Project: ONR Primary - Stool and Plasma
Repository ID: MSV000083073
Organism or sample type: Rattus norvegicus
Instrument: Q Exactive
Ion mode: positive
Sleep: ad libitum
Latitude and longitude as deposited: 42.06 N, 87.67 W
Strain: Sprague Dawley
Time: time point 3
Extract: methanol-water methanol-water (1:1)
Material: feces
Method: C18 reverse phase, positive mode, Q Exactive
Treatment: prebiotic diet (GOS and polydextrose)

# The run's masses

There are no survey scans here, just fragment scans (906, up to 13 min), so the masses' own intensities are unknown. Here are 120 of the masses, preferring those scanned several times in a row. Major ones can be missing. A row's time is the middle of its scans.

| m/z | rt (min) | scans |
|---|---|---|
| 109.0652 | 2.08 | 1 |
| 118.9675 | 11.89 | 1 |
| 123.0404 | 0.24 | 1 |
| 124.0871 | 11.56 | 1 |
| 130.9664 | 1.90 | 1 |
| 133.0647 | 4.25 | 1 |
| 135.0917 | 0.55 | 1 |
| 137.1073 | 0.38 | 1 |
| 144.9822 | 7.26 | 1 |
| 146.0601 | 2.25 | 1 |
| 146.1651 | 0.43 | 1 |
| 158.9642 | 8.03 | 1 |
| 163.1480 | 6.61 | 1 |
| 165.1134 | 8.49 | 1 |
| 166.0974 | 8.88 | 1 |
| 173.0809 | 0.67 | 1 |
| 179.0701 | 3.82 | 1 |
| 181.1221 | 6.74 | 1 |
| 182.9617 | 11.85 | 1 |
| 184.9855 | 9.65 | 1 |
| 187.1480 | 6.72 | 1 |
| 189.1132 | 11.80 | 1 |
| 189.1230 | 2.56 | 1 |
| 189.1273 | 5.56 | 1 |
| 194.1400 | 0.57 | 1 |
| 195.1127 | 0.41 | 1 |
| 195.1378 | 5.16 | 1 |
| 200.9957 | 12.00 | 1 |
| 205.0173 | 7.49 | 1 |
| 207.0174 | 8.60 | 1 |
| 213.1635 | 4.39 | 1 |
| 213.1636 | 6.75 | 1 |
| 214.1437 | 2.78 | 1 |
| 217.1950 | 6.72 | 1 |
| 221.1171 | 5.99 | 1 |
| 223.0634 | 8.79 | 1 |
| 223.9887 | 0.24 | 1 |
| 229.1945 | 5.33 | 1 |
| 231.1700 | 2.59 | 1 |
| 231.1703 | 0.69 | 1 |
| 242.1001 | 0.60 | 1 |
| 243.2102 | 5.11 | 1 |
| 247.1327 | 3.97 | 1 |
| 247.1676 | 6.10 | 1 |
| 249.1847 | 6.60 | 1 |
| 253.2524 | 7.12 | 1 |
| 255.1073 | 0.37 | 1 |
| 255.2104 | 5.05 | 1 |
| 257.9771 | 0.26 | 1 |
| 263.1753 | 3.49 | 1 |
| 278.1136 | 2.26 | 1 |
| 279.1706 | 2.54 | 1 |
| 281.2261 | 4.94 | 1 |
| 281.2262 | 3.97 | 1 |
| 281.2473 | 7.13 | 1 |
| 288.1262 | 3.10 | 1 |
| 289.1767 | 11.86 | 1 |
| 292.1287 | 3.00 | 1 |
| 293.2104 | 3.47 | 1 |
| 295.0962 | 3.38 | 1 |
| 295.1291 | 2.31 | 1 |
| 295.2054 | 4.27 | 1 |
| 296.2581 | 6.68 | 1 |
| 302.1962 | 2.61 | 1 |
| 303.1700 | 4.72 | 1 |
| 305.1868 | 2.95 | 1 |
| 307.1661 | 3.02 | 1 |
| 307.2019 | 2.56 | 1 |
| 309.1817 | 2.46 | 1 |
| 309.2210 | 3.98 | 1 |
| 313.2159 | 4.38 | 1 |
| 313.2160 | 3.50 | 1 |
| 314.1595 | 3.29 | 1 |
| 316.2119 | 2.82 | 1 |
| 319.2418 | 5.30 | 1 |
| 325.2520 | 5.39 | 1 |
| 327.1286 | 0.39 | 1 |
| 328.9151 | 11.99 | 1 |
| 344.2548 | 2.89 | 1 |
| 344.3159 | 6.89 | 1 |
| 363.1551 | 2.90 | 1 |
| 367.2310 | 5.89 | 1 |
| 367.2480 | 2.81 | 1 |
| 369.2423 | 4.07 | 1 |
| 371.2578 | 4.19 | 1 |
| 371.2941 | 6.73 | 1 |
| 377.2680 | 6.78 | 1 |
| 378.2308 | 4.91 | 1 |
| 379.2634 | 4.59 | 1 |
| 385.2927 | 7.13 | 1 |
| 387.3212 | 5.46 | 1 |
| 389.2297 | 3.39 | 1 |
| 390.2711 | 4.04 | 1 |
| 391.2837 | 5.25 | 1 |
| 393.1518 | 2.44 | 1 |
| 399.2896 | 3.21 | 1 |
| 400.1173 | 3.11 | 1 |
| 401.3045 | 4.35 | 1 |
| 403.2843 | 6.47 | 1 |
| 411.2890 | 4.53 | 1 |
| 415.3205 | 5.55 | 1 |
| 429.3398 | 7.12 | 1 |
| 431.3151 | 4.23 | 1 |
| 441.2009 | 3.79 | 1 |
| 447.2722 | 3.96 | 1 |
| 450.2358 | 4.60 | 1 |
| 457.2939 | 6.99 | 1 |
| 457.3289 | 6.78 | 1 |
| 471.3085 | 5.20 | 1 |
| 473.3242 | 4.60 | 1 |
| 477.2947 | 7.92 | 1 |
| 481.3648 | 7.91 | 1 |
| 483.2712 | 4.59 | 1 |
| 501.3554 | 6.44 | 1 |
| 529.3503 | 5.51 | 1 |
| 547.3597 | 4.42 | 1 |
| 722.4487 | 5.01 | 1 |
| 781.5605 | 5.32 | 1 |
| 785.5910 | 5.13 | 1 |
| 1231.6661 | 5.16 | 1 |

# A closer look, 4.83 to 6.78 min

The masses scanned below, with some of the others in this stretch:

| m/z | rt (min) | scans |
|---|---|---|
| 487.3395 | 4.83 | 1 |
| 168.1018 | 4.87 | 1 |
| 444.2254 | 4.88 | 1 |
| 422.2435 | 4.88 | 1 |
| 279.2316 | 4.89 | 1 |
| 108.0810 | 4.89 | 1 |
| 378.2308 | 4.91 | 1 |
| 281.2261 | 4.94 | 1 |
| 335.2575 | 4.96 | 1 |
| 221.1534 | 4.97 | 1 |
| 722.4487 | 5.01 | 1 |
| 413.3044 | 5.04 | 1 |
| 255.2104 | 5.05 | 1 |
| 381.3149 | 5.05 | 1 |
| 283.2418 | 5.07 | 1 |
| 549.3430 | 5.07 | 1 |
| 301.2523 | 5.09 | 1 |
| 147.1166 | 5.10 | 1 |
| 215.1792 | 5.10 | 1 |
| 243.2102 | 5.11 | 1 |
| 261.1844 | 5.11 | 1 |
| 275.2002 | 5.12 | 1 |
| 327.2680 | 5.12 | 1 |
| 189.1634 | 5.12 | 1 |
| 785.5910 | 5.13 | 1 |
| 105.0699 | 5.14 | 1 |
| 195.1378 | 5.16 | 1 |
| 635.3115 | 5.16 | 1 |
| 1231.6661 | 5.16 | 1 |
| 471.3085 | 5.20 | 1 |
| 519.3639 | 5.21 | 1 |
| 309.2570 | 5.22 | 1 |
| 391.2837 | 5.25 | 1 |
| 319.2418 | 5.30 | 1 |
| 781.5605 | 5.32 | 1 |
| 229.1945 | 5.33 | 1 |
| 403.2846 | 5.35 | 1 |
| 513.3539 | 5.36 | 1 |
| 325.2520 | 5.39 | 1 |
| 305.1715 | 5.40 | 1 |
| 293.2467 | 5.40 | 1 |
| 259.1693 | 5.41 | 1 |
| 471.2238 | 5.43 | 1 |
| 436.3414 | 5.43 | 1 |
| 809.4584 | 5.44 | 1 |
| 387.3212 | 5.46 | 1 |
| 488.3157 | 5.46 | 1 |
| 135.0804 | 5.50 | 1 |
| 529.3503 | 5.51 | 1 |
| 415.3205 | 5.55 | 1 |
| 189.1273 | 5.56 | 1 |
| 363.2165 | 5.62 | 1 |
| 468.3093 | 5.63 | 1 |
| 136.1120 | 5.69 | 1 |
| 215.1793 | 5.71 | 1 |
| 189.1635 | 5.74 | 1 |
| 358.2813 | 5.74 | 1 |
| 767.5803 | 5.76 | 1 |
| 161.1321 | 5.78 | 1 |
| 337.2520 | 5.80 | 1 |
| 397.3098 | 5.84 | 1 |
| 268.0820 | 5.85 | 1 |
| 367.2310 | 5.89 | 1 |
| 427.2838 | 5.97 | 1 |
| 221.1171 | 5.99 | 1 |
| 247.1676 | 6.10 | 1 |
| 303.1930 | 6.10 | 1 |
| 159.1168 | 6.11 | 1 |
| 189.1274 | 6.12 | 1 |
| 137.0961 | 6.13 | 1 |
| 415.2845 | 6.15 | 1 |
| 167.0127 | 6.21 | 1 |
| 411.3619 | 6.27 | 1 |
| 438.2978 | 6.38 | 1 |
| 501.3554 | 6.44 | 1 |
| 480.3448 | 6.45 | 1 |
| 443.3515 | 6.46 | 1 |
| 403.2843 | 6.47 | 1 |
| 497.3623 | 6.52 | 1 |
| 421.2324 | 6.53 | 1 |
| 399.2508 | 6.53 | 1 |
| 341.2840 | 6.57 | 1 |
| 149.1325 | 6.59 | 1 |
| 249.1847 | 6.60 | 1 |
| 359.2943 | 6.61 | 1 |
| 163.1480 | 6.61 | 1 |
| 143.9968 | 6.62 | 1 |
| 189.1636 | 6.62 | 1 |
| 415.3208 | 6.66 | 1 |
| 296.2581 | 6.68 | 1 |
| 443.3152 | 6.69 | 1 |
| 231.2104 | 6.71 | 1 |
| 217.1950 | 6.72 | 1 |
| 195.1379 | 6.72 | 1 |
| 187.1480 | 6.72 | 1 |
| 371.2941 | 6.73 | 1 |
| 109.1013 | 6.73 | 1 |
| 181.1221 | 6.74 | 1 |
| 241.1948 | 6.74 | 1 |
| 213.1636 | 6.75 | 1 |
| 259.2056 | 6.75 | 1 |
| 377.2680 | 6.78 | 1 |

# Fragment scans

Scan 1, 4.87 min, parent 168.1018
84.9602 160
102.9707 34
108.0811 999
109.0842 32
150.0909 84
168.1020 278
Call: Likely formula C9H13NO2 ([M+H]+, ion C9H14NO2+).
Fragment ions:
168.1020 C9H14NO2+ (precursor)
150.0909 C9H12NO+
108.0811 C7H10N+

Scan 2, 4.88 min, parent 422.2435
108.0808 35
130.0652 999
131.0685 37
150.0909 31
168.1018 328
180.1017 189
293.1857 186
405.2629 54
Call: Likely formula C25H31N3O3 ([M+H]+, ion C25H32N3O3+).
Fragment ions:
293.1857 C16H25N2O3+
180.1017 C10H14NO2+
168.1018 C9H14NO2+
130.0652 C9H8N+

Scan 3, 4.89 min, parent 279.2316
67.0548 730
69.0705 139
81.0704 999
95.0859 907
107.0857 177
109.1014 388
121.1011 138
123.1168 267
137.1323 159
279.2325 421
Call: Ion formula C18H31O2+; adduct and structure open. Class: Fatty Acyls.
Fragment ions:
279.2325 C18H31O2+ (precursor)
137.1323 C10H17+
123.1168 C9H15+
121.1011 C9H13+
109.1014 C8H13+
107.0857 C8H11+
95.0859 C7H11+
81.0704 C6H9+
69.0705 C5H9+
67.0548 C5H7+

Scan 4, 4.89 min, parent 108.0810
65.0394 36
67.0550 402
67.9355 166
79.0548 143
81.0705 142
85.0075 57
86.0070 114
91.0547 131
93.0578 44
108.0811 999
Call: Ion formula C7H10N+; adduct and structure open.
Fragment ions:
108.0811 C7H10N+ (precursor)
93.0578 C6H7N+•
91.0547 C7H7+
81.0705 C6H9+
79.0548 C6H7+
67.0550 C5H7+
65.0394 C5H5+

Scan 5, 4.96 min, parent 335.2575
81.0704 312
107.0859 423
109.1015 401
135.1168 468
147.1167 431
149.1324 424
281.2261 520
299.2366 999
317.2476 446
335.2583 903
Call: [M+H]+ of C21H34O3. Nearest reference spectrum 11-Keto-pregnanediol, CC(O)C1CCC2C3CCC4CC(O)CCC4(C)C3C(=O)CC12C; the fit is partial, so an isomer is as likely.
Fragment ions:
335.2583 C21H35O3+ (precursor)
317.2476 C21H33O2+
299.2366 C21H31O+
281.2261 C21H29+
149.1324 C11H17+
147.1167 C11H15+
135.1168 C10H15+
109.1015 C8H13+
107.0859 C8H11+

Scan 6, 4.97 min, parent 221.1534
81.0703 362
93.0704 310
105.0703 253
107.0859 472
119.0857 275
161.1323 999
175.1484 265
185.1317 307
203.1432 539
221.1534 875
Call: Ion formula C14H21O2+; adduct and structure open.
Fragment ions:
221.1534 C14H21O2+ (precursor)
203.1432 C14H19O+
175.1484 C13H19+
161.1323 C12H17+
119.0857 C9H11+
107.0859 C8H11+
105.0703 C8H9+
93.0704 C7H9+
81.0703 C6H9+

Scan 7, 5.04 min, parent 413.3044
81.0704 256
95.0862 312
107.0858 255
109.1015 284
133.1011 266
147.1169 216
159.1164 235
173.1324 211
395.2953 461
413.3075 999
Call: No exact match. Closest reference: 9-acetyl-17-hydroxy-10,14-dimethyl-20-oxahexacyclo[11.9.0.0<2,10>.0<4,9>.0<14, 19>.0<19,21>]docosane, CC(=O)C12CCCCC1CC1C3CC4OC45CC(O)CCC5(C)C3CCC12C ([M+H-H2O]+ 369.2788), shifted by +44.0262 (+C2H4O). That gives C27H41O3+. The scaffold is a hypothesis.
Fragment ions:
413.3075 C27H41O3+ (precursor)
395.2953 C27H39O2+
173.1324 C13H17+
159.1164 C12H15+
147.1169 C11H15+
133.1011 C10H13+
109.1015 C8H13+
107.0858 C8H11+
95.0862 C7H11+
81.0704 C6H9+

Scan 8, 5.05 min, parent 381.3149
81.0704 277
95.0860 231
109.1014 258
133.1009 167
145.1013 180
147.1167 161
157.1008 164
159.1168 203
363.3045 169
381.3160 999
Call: Ion formula C27H41O+; adduct and structure open. Class: Steroids and steroid derivatives.
Fragment ions:
381.3160 C27H41O+ (precursor)
363.3045 C27H39+
159.1168 C12H15+
157.1008 C12H13+
147.1167 C11H15+
145.1013 C11H13+
133.1009 C10H13+
109.1014 C8H13+
95.0860 C7H11+
81.0704 C6H9+

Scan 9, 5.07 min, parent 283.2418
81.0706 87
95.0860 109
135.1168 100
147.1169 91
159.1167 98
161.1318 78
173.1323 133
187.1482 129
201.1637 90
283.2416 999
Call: Ion formula C21H31+; adduct and structure open.
Possible structures for C21H34O2 [M+H-2H2O]+ (probability):
C=CC1CCC2C3C(O)CC4CC(O)CCC4(C)C3CCC12C 0.13
C=CC1CCC2C3CCC4CC(O)CCC4(C)C3CC(O)C12C 0.07
none of these 0.80
Fragment ions:
283.2416 C21H31+ (precursor)
201.1637 C15H21+
187.1482 C14H19+
173.1323 C13H17+
161.1318 C12H17+
159.1167 C12H15+
147.1169 C11H15+
135.1168 C10H15+
95.0860 C7H11+
81.0706 C6H9+

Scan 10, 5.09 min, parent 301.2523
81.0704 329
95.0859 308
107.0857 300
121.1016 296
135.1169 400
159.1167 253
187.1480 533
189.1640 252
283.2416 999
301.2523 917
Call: Level 3: related to the [M+H-H2O]+ ion of Androsterone, CC12CCC3C(CCC4CC(O)CCC43C)C1CCC2=O, with +C2H4 (+28.0313 Da). That gives C21H33O+. The link is tentative.
Fragment ions:
301.2523 C21H33O+ (precursor)
283.2416 C21H31+
189.1640 C14H21+
187.1480 C14H19+
159.1167 C12H15+
135.1169 C10H15+
121.1016 C9H13+
107.0857 C8H11+
95.0859 C7H11+
81.0704 C6H9+

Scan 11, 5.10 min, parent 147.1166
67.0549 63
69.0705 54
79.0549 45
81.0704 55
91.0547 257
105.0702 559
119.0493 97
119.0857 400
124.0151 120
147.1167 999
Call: Ion formula C11H15+; adduct and structure open.
Fragment ions:
147.1167 C11H15+ (precursor)
119.0857 C9H11+
105.0702 C8H9+
91.0547 C7H7+
81.0704 C6H9+
79.0549 C6H7+
69.0705 C5H9+
67.0549 C5H7+

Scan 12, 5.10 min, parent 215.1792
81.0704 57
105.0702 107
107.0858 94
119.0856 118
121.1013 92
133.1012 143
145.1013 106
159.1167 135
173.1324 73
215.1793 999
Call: Ion formula C16H23+; adduct and structure open. May be an in-source fragment.
Fragment ions:
215.1793 C16H23+ (precursor)
173.1324 C13H17+
159.1167 C12H15+
145.1013 C11H13+
133.1012 C10H13+
121.1013 C9H13+
119.0856 C9H11+
107.0858 C8H11+
105.0702 C8H9+
81.0704 C6H9+

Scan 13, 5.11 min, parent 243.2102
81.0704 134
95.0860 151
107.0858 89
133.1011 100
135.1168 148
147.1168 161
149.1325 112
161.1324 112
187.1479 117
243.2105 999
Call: Ion formula C18H27+; adduct and structure open.
Fragment ions:
243.2105 C18H27+ (precursor)
187.1479 C14H19+
161.1324 C12H17+
149.1325 C11H17+
147.1168 C11H15+
135.1168 C10H15+
133.1011 C10H13+
107.0858 C8H11+
95.0860 C7H11+
81.0704 C6H9+

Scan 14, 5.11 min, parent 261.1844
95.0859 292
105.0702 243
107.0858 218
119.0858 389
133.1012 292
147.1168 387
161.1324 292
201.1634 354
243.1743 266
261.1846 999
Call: Ion formula C17H25O2+; adduct and structure open.
Fragment ions:
261.1846 C17H25O2+ (precursor)
243.1743 C17H23O+
201.1634 C15H21+
161.1324 C12H17+
147.1168 C11H15+
133.1012 C10H13+
119.0858 C9H11+
107.0858 C8H11+
105.0702 C8H9+
95.0859 C7H11+

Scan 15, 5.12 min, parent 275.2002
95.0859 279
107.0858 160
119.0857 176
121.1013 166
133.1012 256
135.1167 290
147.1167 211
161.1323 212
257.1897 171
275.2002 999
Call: Ion formula C18H27O2+; adduct and structure open.
Fragment ions:
275.2002 C18H27O2+ (precursor)
257.1897 C18H25O+
161.1323 C12H17+
147.1167 C11H15+
135.1167 C10H15+
133.1012 C10H13+
121.1013 C9H13+
119.0857 C9H11+
107.0858 C8H11+
95.0859 C7H11+

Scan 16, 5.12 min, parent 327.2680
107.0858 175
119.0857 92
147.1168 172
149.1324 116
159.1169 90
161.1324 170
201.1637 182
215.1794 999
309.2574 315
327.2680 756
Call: Ion formula C23H35O+; adduct and structure open.
Possible structures for C23H34O [M+H]+ (probability):
C=C1C=CCC23CCC4C(CCC5CC(O)CCC54C)C2CCC13 0.07
C#CC(C)C1CCC2C3CC=C4CC(O)CCC4(C)C3CCC12C 0.06
CC1CC(O)CC2CCC3=C4CCC5CCCCC5C4=CCC3C12 0.03
none of these 0.84
Fragment ions:
327.2680 C23H35O+ (precursor)
309.2574 C23H33+
215.1794 C16H23+
201.1637 C15H21+
161.1324 C12H17+
159.1169 C12H15+
149.1324 C11H17+
147.1168 C11H15+
119.0857 C9H11+
107.0858 C8H11+

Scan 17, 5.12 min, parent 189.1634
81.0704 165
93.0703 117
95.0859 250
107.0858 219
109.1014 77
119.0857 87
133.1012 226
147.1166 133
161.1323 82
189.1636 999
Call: Ion formula C14H21+; adduct and structure open.
Fragment ions:
189.1636 C14H21+ (precursor)
161.1323 C12H17+
147.1166 C11H15+
133.1012 C10H13+
119.0857 C9H11+
109.1014 C8H13+
107.0858 C8H11+
95.0859 C7H11+
93.0703 C7H9+
81.0704 C6H9+

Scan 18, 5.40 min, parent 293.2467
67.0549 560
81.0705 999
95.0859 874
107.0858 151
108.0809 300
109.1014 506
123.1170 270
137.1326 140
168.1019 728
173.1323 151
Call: Ion formula C19H33O2+; adduct and structure open.
Fragment ions:
137.1326 C10H17+
123.1170 C9H15+
109.1014 C8H13+
107.0858 C8H11+
95.0859 C7H11+
81.0705 C6H9+
67.0549 C5H7+

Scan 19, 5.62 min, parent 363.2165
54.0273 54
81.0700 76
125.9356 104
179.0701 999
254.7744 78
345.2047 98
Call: Ion formula C21H31O5+; adduct and structure open.
Fragment ions:
179.0701 C10H11O3+
81.0700 C6H9+

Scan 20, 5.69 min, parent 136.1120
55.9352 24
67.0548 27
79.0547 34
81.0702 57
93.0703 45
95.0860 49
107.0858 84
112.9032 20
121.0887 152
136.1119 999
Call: Ion formula C9H14N+; adduct and structure open.
Fragment ions:
136.1119 C9H14N+ (precursor)
121.0887 C8H11N+•
107.0858 C8H11+
95.0860 C7H11+
93.0703 C7H9+
81.0702 C6H9+
79.0547 C6H7+
67.0548 C5H7+

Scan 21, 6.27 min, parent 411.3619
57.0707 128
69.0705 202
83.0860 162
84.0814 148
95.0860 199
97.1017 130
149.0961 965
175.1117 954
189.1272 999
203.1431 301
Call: Precursor ion composition C29H47O+; no structure assigned.
Fragment ions:
203.1431 C14H19O+
189.1272 C13H17O+
175.1117 C12H15O+
149.0961 C10H13O+
97.1017 C7H13+
95.0860 C7H11+
83.0860 C6H11+
69.0705 C5H9+
57.0707 C4H9+

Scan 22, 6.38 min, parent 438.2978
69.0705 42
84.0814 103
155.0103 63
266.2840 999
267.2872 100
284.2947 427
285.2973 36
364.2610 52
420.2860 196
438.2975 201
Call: C21H44NO6P, seen as [M+H]+: LPE O-16:1. Double-bond position and branching are not determined.
Fragment ions:
438.2975 C21H45NO6P+ (precursor)
364.2610 C18H39NO4P+
284.2947 C18H38NO+
266.2840 C18H36N+
155.0103 C3H8O5P+
84.0814 C5H10N+

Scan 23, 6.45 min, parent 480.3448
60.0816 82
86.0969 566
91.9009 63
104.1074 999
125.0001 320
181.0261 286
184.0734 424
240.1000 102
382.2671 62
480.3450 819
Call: Ion formula C24H51NO6P+; adduct and structure open. Class: Glycerophospholipids.
Fragment ions:
480.3450 C24H51NO6P+ (precursor)
240.1000 C8H19NO5P+
184.0734 C5H15NO4P+
181.0261 C5H10O5P+
125.0001 C2H6O4P+
104.1074 C5H14NO+
86.0969 C5H12N+
60.0816 C3H10N+

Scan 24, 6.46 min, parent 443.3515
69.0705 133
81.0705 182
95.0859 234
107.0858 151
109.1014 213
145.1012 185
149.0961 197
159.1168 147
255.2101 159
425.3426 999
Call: Ion formula C29H47O3+; adduct and structure open. Class: Steroids and steroid derivatives.
Fragment ions:
425.3426 C29H45O2+
255.2101 C19H27+
159.1168 C12H15+
149.0961 C10H13O+
145.1012 C11H13+
109.1014 C8H13+
107.0858 C8H11+
95.0859 C7H11+
81.0705 C6H9+
69.0705 C5H9+

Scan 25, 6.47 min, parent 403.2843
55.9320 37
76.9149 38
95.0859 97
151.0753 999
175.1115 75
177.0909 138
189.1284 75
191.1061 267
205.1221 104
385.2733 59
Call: Ion formula C25H39O4+; adduct and structure open.
Fragment ions:
385.2733 C25H37O3+
205.1221 C13H17O2+
191.1061 C12H15O2+
189.1284 C13H17O+
177.0909 C11H13O2+
175.1115 C12H15O+
151.0753 C9H11O2+
95.0859 C7H11+

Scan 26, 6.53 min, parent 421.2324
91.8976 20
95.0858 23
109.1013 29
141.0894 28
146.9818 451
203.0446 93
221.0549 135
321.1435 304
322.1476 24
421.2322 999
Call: Likely formula C18H39O7P ([M+Na]+, ion C18H39NaO7P+). Class: Organic phosphoric acids and derivatives.
Possible structures for C18H39O7P [M+Na]+ (probability):
Tri(butoxyethyl)phosphate, CCCCOCCOP(=O)(OCCOCCCC)OCCOCCCC 0.17
none of these 0.83
Fragment ions:
421.2322 C18H39NaO7P+ (precursor)
321.1435 C12H27NaO6P+
221.0549 C6H15NaO5P+
203.0446 C6H13NaO4P+
146.9818 C2H5NaO4P+
141.0894 C6H14NaO2+
109.1013 C8H13+
95.0858 C7H11+

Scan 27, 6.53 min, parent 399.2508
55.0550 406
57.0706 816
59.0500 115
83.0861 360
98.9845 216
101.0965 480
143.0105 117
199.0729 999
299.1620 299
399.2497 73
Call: Appears at about the same time as scan 26, and together they fit one molecule, C18H39O7P, as [M+Na]+ there and [M+H]+ here. Tri(butoxyethyl)phosphate, CCCCOCCOP(=O)(OCCOCCCC)OCCOCCCC; C18H39O7P, [M+H]+. No standard was run.
Possible structures for C18H39O7P [M+H]+ (probability):
Tri(butoxyethyl)phosphate, CCCCOCCOP(=O)(OCCOCCCC)OCCOCCCC 0.95
none of these 0.05
Fragment ions:
399.2497 C18H40O7P+ (precursor)
299.1620 C12H28O6P+ (*OP(=O)(OCCOCCCC)OCCOCCCC)
199.0729 C6H16O5P+
143.0105 C2H8O5P+
101.0965 C6H13O+ (*CCOCCCC)
98.9845 H4O4P+
83.0861 C6H11+
59.0500 C3H7O+
57.0706 C4H9+ (*CCCC)
55.0550 C4H7+

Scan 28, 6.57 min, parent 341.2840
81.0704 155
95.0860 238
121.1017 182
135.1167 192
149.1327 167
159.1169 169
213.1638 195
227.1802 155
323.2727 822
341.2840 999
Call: Ion formula C24H37O+; adduct and structure open. Class: Steroids and steroid derivatives.
Possible structures (probability):
CC(CCC=O)C1CCC2C3CCC4CC(O)CCC4(C)C3=CCC12C as [M+H-H2O]+ 0.04
CC(=O)CCCC1CCC2C3CC=C4CC(O)CCC4(C)C3CCC12C as [M+H-H2O]+ 0.03
Lithocholic acid, CC(CCC(=O)O)C1CCC2C3CCC4CC(O)CCC4(C)C3CCC12C as [M+H-2H2O]+ 0.03
none of these 0.90
Fragment ions:
341.2840 C24H37O+ (precursor)
323.2727 C24H35+
227.1802 C17H23+
213.1638 C16H21+
159.1169 C12H15+
149.1327 C11H17+
135.1167 C10H15+
121.1017 C9H13+
95.0860 C7H11+
81.0704 C6H9+

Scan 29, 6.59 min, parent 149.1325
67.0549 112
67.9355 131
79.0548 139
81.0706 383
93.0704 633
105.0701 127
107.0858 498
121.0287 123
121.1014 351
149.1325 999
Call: Ion formula C11H17+; adduct and structure open.
Fragment ions:
149.1325 C11H17+ (precursor)
121.1014 C9H13+
107.0858 C8H11+
105.0701 C8H9+
93.0704 C7H9+
81.0706 C6H9+
79.0548 C6H7+
67.0549 C5H7+

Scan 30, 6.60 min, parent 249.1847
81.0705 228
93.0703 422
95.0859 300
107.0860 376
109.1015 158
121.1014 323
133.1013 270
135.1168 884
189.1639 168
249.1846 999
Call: Ion formula C16H25O2+; adduct and structure open.
Fragment ions:
249.1846 C16H25O2+ (precursor)
189.1639 C14H21+
135.1168 C10H15+
133.1013 C10H13+
121.1014 C9H13+
109.1015 C8H13+
107.0860 C8H11+
95.0859 C7H11+
93.0703 C7H9+
81.0705 C6H9+

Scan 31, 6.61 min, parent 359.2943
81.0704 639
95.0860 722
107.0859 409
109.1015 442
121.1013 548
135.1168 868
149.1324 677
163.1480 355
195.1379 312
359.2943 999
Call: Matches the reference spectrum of Lithocholic acid. Formula C24H40O3, ion [M+H-H2O]+, structure CC(CCC(=O)O)C1CCC2C3CCC4CC(O)CCC4(C)C3CCC12C. Stereochemistry is not determined. (Lipids and lipid-like molecules > Steroids and steroid derivatives).
Fragment ions:
359.2943 C24H39O2+ (precursor)
195.1379 C12H19O2+
163.1480 C12H19+
149.1324 C11H17+
135.1168 C10H15+
121.1013 C9H13+
109.1015 C8H13+
107.0859 C8H11+
95.0860 C7H11+
81.0704 C6H9+

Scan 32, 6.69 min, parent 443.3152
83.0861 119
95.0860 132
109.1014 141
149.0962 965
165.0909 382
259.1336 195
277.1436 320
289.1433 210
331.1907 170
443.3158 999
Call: Ion formula C28H43O4+; adduct and structure open.
Fragment ions:
443.3158 C28H43O4+ (precursor)
331.1907 C20H27O4+
289.1433 C17H21O4+
277.1436 C16H21O4+
259.1336 C16H19O3+
165.0909 C10H13O2+
149.0962 C10H13O+
109.1014 C8H13+
95.0860 C7H11+
83.0861 C6H11+

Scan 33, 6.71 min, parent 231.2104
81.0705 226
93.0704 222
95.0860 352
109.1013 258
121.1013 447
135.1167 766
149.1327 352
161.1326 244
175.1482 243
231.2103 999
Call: Ion formula C17H27+; adduct and structure open.
Fragment ions:
231.2103 C17H27+ (precursor)
175.1482 C13H19+
161.1326 C12H17+
149.1327 C11H17+
135.1167 C10H15+
121.1013 C9H13+
109.1013 C8H13+
95.0860 C7H11+
93.0704 C7H9+
81.0705 C6H9+

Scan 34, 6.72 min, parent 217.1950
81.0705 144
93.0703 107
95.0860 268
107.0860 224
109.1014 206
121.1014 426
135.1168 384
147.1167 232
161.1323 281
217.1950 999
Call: Ion formula C16H25+; adduct and structure open.
Fragment ions:
217.1950 C16H25+ (precursor)
161.1323 C12H17+
147.1167 C11H15+
135.1168 C10H15+
121.1014 C9H13+
109.1014 C8H13+
107.0860 C8H11+
95.0860 C7H11+
93.0703 C7H9+
81.0705 C6H9+

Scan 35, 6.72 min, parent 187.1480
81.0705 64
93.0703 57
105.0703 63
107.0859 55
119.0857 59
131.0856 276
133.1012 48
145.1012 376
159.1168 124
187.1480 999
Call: Ion formula C14H19+; adduct and structure open.
Fragment ions:
187.1480 C14H19+ (precursor)
159.1168 C12H15+
145.1012 C11H13+
133.1012 C10H13+
131.0856 C10H11+
119.0857 C9H11+
107.0859 C8H11+
105.0703 C8H9+
93.0703 C7H9+
81.0705 C6H9+

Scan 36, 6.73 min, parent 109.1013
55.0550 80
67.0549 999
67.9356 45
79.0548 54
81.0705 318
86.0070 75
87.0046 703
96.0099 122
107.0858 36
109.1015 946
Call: Ion formula C8H13+; adduct and structure open.
Fragment ions:
109.1015 C8H13+ (precursor)
81.0705 C6H9+
79.0548 C6H7+
67.0549 C5H7+
55.0550 C4H7+

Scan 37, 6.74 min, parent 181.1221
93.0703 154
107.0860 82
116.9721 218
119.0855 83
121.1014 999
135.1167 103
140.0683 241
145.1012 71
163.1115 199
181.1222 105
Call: Ion formula C11H17O2+; adduct and structure open.
Fragment ions:
181.1222 C11H17O2+ (precursor)
163.1115 C11H15O+
145.1012 C11H13+
135.1167 C10H15+
121.1014 C9H13+
119.0855 C9H11+
107.0860 C8H11+
93.0703 C7H9+

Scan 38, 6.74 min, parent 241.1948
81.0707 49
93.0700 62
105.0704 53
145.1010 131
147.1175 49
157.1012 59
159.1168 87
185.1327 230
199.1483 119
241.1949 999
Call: Ion formula C18H25+; adduct and structure open.
Fragment ions:
241.1949 C18H25+ (precursor)
199.1483 C15H19+
185.1327 C14H17+
159.1168 C12H15+
157.1012 C12H13+
147.1175 C11H15+
145.1010 C11H13+
105.0704 C8H9+
93.0700 C7H9+
81.0707 C6H9+

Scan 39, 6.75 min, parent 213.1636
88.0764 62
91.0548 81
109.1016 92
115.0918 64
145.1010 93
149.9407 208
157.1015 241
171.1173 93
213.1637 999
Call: Ion formula C16H21+; adduct and structure open.
Fragment ions:
213.1637 C16H21+ (precursor)
171.1173 C13H15+
157.1015 C12H13+
145.1010 C11H13+
109.1016 C8H13+
91.0548 C7H7+

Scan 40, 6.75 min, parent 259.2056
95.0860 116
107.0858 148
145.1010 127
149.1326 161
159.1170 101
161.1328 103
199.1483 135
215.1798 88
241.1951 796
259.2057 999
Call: Ion formula C18H27O+; adduct and structure open.
Possible structures (probability):
CC12CCC3C4=C(CCCC4)CCC3C1CCC2=O as [M+H]+ 0.13
CC1(O)CCC2C3CCC4(C)C(=O)CCC4C3CCC21 as [M+H-H2O]+ 0.05
none of these 0.82
Fragment ions:
259.2057 C18H27O+ (precursor)
241.1951 C18H25+
215.1798 C16H23+
199.1483 C15H19+
161.1328 C12H17+
159.1170 C12H15+
149.1326 C11H17+
145.1010 C11H13+
107.0858 C8H11+
95.0860 C7H11+

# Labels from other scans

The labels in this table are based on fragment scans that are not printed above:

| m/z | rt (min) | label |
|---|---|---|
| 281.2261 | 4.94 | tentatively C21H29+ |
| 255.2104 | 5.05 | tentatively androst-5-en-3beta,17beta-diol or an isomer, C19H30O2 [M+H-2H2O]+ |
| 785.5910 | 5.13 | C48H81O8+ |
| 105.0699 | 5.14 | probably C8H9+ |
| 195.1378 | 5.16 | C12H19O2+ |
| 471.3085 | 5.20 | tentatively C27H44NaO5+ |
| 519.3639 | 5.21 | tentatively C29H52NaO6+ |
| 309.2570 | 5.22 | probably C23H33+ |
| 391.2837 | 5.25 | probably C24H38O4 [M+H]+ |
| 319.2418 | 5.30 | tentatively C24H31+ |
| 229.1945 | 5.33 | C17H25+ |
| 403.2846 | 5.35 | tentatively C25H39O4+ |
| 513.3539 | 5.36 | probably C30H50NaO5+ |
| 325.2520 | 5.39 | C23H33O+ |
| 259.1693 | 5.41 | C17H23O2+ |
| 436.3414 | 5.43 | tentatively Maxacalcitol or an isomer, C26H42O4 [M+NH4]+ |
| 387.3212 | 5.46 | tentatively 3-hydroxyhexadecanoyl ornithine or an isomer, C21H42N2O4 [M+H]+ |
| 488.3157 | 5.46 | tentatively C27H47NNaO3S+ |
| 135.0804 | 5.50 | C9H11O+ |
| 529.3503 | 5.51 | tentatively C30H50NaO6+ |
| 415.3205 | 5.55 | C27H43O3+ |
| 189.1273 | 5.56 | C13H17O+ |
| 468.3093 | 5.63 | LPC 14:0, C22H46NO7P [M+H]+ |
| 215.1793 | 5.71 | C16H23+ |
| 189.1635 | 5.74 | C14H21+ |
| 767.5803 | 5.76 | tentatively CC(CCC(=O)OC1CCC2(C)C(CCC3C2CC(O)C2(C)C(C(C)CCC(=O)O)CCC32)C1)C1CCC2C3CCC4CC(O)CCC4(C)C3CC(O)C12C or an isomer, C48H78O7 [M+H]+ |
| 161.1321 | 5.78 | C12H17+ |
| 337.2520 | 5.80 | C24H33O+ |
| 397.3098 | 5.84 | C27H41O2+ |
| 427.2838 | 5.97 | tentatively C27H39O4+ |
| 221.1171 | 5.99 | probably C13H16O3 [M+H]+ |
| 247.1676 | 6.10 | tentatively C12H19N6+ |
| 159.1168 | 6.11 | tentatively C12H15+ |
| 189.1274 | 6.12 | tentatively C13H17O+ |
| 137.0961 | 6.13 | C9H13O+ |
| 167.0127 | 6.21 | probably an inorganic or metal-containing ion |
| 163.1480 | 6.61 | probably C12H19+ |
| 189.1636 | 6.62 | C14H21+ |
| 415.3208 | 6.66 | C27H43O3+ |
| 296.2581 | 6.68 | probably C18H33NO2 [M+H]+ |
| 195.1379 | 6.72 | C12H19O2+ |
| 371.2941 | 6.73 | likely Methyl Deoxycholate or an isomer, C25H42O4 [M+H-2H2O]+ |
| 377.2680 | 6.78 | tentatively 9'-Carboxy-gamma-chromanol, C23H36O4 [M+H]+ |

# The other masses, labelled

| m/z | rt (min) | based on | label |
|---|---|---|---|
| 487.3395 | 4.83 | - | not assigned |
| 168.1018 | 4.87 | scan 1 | probably C9H13NO2 [M+H]+ |
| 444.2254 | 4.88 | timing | probably [M+Na]+ of the molecule that gives 422.2435 (C25H31N3O3) |
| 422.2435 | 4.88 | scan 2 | probably C25H31N3O3 [M+H]+ |
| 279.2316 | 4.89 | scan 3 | C18H31O2+ |
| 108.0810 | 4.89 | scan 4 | C7H10N+ |
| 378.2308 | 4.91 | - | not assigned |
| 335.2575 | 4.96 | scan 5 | tentatively 11-Keto-pregnanediol or an isomer, C21H34O3 [M+H]+ |
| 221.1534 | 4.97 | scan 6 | C14H21O2+ |
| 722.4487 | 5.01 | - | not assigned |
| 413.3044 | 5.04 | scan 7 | C27H41O3+ |
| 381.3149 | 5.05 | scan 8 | C27H41O+ |
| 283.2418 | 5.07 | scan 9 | C21H31+ |
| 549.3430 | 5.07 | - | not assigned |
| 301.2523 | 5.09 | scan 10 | C21H33O+ |
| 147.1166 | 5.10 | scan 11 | C11H15+ |
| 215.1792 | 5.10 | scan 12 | C16H23+ |
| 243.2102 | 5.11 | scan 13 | C18H27+ |
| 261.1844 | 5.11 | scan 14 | C17H25O2+ |
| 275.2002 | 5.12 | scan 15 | C18H27O2+ |
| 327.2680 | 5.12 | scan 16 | C23H35O+ |
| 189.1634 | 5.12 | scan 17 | C14H21+ |
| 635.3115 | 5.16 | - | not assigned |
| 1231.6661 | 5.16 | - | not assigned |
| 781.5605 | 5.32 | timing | probably [2M+H]+ of the molecule that gives 391.2837 (C24H38O4) |
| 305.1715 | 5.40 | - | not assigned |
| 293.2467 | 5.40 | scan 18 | C19H33O2+ |
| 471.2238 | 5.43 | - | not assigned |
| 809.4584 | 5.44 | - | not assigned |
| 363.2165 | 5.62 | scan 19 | C21H31O5+ |
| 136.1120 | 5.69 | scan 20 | C9H14N+ |
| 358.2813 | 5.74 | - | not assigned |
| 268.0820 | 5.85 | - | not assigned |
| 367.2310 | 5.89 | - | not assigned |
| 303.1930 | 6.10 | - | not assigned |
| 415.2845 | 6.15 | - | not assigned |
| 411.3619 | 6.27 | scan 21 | C29H47O+ |
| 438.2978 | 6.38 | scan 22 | putatively LPE O-16:1, C21H44NO6P [M+H]+ |
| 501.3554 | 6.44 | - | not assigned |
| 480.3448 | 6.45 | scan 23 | C24H51NO6P+ |
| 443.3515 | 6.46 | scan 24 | C29H47O3+ |
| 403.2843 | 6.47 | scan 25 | C25H39O4+ |
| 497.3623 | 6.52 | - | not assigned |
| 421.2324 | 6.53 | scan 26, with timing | probably [M+Na]+ of the molecule that gives 399.2508 (Tri(butoxyethyl)phosphate), usually a lab contaminant |
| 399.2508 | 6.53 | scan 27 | Tri(butoxyethyl)phosphate, C18H39O7P [M+H]+, usually a lab contaminant |
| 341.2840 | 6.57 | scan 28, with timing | probably [M+H-2H2O]+ of the molecule that gives 359.2943 (putatively Lithocholic acid) |
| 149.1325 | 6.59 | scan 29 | C11H17+ |
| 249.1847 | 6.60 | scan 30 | C16H25O2+ |
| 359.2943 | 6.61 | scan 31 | putatively Lithocholic acid, C24H40O3 [M+H-H2O]+ |
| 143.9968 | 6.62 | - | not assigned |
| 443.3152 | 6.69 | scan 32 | C28H43O4+ |
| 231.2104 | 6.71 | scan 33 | C17H27+ |
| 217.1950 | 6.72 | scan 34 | C16H25+ |
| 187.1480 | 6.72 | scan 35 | C14H19+ |
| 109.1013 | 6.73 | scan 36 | C8H13+ |
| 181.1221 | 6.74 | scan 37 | C11H17O2+ |
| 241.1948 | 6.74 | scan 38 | C18H25+ |
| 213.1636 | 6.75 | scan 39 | C16H21+ |
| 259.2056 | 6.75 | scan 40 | C18H27O+ |

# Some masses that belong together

- At 4.88 min, 2 masses probably come from one molecule, C25H31N3O3: 422.2435 [M+H]+ and 444.2254 [M+Na]+.
- At 5.25 min, 2 masses probably come from one molecule, C24H38O4: 391.2837 [M+H]+ and 781.5605 [2M+H]+.
- At 6.53 min, 2 masses probably come from one molecule, Tri(butoxyethyl)phosphate (C18H39O7P), usually a lab contaminant: 399.2508 [M+H]+ and 421.2324 [M+Na]+.
- At 6.61 min, 2 masses probably come from one molecule, putatively Lithocholic acid (C24H40O3): 359.2943 [M+H-H2O]+ and 341.2840 [M+H-2H2O]+.